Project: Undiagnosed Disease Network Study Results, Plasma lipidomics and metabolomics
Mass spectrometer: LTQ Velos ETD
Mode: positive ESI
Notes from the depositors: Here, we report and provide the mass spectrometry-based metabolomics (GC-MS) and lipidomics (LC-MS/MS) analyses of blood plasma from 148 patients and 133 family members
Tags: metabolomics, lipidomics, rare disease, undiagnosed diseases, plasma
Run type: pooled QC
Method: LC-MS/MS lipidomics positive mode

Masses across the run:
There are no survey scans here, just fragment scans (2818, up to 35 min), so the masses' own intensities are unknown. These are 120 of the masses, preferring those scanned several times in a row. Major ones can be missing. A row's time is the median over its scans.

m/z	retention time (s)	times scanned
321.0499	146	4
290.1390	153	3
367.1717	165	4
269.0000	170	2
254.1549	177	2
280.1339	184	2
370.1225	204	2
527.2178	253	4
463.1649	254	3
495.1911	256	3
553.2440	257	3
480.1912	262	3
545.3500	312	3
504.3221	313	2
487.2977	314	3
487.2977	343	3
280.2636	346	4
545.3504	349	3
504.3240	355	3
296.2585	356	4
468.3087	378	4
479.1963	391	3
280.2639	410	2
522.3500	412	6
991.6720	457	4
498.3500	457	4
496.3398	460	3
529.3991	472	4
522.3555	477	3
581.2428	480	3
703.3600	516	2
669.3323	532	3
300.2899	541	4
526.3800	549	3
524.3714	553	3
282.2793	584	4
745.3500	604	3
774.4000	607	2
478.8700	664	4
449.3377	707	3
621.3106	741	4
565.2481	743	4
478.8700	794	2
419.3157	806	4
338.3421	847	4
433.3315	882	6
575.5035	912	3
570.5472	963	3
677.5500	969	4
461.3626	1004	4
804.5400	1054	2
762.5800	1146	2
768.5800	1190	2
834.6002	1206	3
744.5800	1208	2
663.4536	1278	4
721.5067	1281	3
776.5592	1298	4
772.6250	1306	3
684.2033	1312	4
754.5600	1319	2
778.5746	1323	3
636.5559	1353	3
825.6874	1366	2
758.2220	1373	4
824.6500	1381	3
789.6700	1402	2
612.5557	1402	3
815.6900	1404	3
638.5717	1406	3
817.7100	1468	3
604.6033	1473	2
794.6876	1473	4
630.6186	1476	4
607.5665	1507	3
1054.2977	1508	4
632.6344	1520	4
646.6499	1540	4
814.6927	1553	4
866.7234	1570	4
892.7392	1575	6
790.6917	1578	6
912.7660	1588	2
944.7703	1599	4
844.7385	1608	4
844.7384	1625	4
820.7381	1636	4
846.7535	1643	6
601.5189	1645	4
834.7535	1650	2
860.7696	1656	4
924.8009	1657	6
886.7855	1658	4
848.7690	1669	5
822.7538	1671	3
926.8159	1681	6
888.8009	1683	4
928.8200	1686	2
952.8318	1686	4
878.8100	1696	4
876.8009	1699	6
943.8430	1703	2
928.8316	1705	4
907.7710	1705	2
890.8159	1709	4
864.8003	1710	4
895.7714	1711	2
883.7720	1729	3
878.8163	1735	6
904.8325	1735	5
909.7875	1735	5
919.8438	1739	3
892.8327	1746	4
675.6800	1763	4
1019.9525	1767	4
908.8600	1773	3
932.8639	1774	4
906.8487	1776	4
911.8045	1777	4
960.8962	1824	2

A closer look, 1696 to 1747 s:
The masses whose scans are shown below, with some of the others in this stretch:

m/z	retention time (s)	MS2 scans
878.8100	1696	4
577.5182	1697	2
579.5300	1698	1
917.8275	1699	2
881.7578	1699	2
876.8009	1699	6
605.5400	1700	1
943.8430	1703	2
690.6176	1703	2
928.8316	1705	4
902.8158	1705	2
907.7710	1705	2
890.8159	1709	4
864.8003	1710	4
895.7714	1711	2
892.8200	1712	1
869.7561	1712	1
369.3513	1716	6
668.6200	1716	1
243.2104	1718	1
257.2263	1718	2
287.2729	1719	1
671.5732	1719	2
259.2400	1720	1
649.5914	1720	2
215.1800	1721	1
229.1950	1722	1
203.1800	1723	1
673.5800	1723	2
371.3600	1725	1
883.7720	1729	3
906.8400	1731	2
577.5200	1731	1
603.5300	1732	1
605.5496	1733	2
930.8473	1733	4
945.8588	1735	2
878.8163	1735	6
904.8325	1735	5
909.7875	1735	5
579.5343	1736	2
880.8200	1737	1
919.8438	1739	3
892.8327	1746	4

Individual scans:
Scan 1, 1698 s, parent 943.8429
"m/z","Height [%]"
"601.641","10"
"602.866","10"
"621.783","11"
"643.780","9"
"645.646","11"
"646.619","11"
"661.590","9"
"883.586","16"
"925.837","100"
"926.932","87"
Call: Tentative composition C59H111N2O6+. This ion alone may not settle the call.

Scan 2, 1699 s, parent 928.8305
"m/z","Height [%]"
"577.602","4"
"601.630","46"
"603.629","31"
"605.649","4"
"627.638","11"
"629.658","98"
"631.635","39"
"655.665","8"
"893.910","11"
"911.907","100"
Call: Tentative composition C59H110NO6+. A better scan would help confirm this.
Assigned peaks: 629.658 = C44H85O+ | 601.630 = C42H81O+

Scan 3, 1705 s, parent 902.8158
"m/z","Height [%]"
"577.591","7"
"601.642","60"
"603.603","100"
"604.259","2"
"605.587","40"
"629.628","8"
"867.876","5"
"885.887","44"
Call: Tentative composition C57H108NO6+. A better scan would help confirm this.

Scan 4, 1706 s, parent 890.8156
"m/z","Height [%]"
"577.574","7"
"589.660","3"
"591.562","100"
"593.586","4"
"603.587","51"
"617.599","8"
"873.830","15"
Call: Tentative composition C56H108NO6+.

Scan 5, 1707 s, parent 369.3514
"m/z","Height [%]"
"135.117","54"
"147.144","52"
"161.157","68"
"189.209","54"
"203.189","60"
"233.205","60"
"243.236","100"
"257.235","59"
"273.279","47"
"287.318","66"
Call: Tentative composition C27H45+. A better scan would help confirm this. Much of the strong signal is not assigned to this ion.

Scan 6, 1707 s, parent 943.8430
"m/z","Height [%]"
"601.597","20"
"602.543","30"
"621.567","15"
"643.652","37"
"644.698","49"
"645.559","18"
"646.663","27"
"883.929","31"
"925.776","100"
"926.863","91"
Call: Tentative composition C59H111N2O6+. This ion alone may not settle the call.

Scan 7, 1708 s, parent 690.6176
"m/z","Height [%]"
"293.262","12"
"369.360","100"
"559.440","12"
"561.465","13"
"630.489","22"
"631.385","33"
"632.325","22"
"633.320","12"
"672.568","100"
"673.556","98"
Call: Tentative composition C47H80NO2+. A better scan would help confirm this.

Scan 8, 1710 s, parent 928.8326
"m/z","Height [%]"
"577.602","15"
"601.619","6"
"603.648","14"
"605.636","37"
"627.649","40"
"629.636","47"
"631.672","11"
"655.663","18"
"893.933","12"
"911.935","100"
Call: Tentative composition C59H110NO6+.

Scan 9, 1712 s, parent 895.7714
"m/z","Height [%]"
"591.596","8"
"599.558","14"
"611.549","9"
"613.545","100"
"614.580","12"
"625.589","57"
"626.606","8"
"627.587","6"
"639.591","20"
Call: Ion formula C56H104NaO6+; adduct and structure open. A better scan would help confirm this.

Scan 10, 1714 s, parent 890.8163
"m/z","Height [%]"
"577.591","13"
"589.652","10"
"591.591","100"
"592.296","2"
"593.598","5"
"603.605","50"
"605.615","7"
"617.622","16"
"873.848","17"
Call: Tentative composition C56H108NO6+.

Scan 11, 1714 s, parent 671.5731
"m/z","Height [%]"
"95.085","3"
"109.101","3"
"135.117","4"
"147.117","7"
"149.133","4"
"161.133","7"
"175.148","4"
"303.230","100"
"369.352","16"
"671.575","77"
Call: A weak lead: CE 18:2, C45H76O2, [M+Na]+.
Assigned peaks: 671.575 = C45H76NaO2+ (precursor) | 369.352 = C27H45+ | 303.230 = C18H32NaO2+ | 161.133 = C12H17+ | 147.117 = C11H15+ | 135.117 = C10H15+

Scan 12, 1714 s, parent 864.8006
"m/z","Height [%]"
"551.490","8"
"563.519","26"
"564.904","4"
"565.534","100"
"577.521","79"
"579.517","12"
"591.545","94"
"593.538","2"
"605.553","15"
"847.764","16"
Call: Ion formula C54H106NO6+; adduct and structure open.

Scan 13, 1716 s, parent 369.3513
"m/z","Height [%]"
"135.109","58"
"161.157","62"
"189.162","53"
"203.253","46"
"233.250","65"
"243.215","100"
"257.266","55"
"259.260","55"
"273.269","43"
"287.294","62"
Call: Tentative composition C27H45+. A better scan would help confirm this. Much of the strong signal is not assigned to this ion.

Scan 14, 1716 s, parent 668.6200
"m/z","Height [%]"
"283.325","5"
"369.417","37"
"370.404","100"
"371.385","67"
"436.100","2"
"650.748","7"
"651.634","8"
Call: Tentative composition C41H82NO5+. A better scan would help confirm this.

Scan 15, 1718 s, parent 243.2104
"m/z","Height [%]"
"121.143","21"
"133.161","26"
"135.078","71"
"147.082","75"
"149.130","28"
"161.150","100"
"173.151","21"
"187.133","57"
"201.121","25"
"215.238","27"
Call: Ion formula C18H27+; adduct and structure open. A better scan would help confirm this. Much of the strong signal is not assigned to this ion.

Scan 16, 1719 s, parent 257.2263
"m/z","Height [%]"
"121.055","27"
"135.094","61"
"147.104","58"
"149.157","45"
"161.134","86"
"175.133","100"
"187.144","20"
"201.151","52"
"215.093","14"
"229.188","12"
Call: Ion formula C19H29+; adduct and structure open. A better scan would help confirm this. Much of the strong signal is not assigned to this ion.

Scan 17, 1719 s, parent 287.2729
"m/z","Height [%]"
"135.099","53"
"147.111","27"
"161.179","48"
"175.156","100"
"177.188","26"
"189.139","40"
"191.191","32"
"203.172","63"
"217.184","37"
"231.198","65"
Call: Ion formula C21H35+; adduct and structure open. A better scan would help confirm this. Much of the strong signal is not assigned to this ion.

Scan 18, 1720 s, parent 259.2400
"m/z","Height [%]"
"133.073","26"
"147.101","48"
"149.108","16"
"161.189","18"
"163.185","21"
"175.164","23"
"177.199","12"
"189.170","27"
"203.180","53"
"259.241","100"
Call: No confident formula. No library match.

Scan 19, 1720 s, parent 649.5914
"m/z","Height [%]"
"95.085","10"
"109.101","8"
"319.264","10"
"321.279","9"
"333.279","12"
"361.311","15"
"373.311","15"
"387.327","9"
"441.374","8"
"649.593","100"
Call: Elutes with scan 11, and together they fit one molecule, C45H76O2, as [M+Na]+ there and [M+H]+ here. So this ion is probably C45H77O2+.
Assigned peaks: 649.593 = C45H77O2+ (precursor) | 441.374 = C30H49O2+ | 387.327 = C26H43O2+ | 373.311 = C25H41O2+ | 361.311 = C24H41O2+ | 333.279 = C22H37O2+ | 321.279 = C21H37O2+ | 319.264 = C21H35O2+ | 109.101 = C8H13+ | 95.085 = C7H11+

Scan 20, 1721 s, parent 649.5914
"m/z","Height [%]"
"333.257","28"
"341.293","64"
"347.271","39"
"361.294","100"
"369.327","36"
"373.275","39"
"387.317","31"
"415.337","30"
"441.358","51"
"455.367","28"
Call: Appears at about the same time as scan 11, and together they fit one molecule, C45H76O2, as [M+Na]+ there and [M+H]+ here. The ion is then C45H77O2+.

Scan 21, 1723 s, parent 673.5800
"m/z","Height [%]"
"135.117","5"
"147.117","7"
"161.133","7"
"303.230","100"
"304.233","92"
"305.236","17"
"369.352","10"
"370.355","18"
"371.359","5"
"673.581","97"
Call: Ion formula C45H76NaO2+; adduct and structure open. The selected precursor is its M+2 isotope peak.

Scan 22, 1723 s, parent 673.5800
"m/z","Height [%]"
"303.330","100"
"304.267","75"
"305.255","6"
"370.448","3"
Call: Ion formula C45H76NaO2+; adduct and structure open. The selected precursor is its M+2 isotope peak.

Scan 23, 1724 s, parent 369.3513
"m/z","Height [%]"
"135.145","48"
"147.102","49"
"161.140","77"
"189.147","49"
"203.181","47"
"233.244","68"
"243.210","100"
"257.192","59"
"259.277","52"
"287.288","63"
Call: Tentative composition C27H45+. Much of the strong signal is not assigned to this ion.

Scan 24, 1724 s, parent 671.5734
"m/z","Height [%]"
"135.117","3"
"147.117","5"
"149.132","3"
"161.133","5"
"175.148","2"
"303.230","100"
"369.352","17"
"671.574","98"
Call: A weak lead: CE 18:2, C45H76O2, [M+Na]+.
Assigned peaks: 671.574 = C45H76NaO2+ (precursor) | 369.352 = C27H45+ | 303.230 = C18H32NaO2+ | 161.133 = C12H17+ | 147.117 = C11H15+

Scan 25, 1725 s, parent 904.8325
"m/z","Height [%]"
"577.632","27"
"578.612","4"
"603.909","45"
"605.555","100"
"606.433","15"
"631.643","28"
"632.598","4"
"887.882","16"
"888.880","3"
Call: Tentative composition C57H110NO6+.

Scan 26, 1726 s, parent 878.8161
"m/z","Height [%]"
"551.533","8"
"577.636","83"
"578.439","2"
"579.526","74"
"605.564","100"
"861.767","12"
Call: Ion formula C55H108NO6+; adduct and structure open.

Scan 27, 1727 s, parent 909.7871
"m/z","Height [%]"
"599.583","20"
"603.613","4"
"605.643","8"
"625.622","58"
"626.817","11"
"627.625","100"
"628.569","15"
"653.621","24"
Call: Ion formula C57H106NaO6+; adduct and structure open. A better scan would help confirm this.

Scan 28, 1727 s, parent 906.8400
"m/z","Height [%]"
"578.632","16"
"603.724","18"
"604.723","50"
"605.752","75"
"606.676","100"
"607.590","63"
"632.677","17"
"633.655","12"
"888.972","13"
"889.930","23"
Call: Tentative composition C57H110NO6+. The selected precursor is its M+2 isotope peak.

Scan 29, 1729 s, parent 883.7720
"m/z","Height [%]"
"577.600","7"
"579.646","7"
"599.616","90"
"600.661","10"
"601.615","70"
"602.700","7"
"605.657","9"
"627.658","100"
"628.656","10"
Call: Ion formula C55H104NaO6+; adduct and structure open. A better scan would help confirm this.

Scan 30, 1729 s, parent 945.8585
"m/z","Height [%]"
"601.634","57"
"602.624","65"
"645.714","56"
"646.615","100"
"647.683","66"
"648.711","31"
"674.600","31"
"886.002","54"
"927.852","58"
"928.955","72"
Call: Tentative composition C59H113N2O6+. This ion alone may not settle the call.

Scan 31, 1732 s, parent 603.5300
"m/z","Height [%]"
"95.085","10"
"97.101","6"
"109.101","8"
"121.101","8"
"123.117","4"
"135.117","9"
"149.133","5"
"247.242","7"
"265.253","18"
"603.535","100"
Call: Small ions: 149.133 C11H17+, 135.117 C10H15+, 123.117 C9H15+, 121.101 C9H13+, 109.101 C8H13+, 97.101 C7H13+, 95.085 C7H11+. No confident formula. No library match.

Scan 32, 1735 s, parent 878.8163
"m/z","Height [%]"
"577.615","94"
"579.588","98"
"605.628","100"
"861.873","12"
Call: Tentative composition C55H108NO6+. A better scan would help confirm this.

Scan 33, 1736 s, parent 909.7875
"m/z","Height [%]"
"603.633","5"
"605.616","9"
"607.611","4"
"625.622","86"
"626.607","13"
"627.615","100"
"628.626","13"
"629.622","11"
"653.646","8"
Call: Ion formula C57H106NaO6+; adduct and structure open. A better scan would help confirm this.

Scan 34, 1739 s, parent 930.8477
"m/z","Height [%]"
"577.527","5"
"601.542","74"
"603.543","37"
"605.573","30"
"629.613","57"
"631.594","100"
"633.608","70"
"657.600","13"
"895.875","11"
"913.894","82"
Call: Ion formula C59H112NO6+; adduct and structure open.
Assigned peaks: 629.613 = C42H79NO2+• | 601.542 = C36H73O6+

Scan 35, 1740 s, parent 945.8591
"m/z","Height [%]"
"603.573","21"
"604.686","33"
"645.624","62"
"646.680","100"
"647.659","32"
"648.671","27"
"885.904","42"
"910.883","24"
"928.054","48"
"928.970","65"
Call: Tentative composition C59H113N2O6+. This ion alone may not settle the call.

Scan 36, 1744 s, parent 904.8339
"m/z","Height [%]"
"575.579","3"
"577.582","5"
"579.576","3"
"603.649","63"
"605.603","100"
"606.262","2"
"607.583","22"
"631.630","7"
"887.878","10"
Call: Ion formula C57H110NO6+; adduct and structure open. A better scan would help confirm this.

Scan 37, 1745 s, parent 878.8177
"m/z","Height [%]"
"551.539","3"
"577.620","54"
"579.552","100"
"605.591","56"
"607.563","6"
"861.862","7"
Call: Tentative composition C55H108NO6+. A better scan would help confirm this.

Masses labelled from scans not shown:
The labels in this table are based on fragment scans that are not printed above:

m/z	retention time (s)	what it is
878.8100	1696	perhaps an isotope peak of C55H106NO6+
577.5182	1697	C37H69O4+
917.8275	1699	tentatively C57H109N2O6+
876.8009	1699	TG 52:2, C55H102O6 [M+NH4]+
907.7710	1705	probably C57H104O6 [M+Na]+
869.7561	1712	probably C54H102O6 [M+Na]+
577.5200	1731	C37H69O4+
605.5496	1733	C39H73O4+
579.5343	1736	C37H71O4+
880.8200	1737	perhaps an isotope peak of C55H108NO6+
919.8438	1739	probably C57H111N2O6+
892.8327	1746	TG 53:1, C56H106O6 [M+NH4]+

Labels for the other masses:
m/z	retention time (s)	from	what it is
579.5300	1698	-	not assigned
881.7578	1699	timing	probably [M+Na]+ of the molecule that gives 876.8009 (TG 52:2)
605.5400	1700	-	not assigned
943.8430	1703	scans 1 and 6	tentatively C59H111N2O6+
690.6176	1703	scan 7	tentatively C47H80NO2+
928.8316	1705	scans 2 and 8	tentatively C59H110NO6+
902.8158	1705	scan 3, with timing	probably [M+NH4]+ of the molecule that gives 907.7710 (C57H104O6)
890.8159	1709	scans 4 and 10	tentatively C56H108NO6+
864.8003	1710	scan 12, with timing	probably [M+NH4]+ of the molecule that gives 869.7561 (C54H102O6)
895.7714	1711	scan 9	probably C56H104NaO6+
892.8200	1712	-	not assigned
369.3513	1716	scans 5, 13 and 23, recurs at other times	tentatively C27H45+ (the spectrum may be mixed) (perhaps background, or a peak's tail)
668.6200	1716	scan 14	tentatively C41H82NO5+
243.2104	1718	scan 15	probably C18H27+ (the spectrum may be mixed)
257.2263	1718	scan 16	probably C19H29+ (the spectrum may be mixed)
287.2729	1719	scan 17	probably C21H35+ (the spectrum may be mixed)
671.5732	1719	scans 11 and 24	tentatively CE 18:2, C45H76O2 [M+Na]+
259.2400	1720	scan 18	not assigned
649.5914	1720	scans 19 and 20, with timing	probably [M+H]+ of the molecule that gives 671.5732 (tentatively CE 18:2)
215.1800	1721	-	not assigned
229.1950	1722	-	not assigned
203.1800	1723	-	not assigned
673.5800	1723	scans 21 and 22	perhaps an isotope peak of C45H76NaO2+
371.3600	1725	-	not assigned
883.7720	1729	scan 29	probably C55H104NaO6+
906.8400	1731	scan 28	perhaps an isotope peak of C57H110NO6+
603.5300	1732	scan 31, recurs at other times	not assigned (perhaps background, or a peak's tail)
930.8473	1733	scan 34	C59H112NO6+
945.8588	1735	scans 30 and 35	tentatively C59H113N2O6+
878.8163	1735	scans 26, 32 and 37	probably C55H108NO6+
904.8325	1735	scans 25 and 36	tentatively C57H110NO6+
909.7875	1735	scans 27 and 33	probably C57H106NaO6+

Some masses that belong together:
- At 1699 s, 2 masses probably come from one molecule, TG 52:2 (C55H102O6): 876.8009 [M+NH4]+ and 881.7578 [M+Na]+.
- At 1705 s, 2 masses probably come from one molecule, C57H104O6: 907.7710 [M+Na]+ and 902.8158 [M+NH4]+.
- At 1712 s, 2 masses probably come from one molecule, C54H102O6: 869.7561 [M+Na]+ and 864.8003 [M+NH4]+.
- At 1719 s, 2 masses probably come from one molecule, tentatively CE 18:2 (C45H76O2): 671.5732 [M+Na]+ and 649.5914 [M+H]+.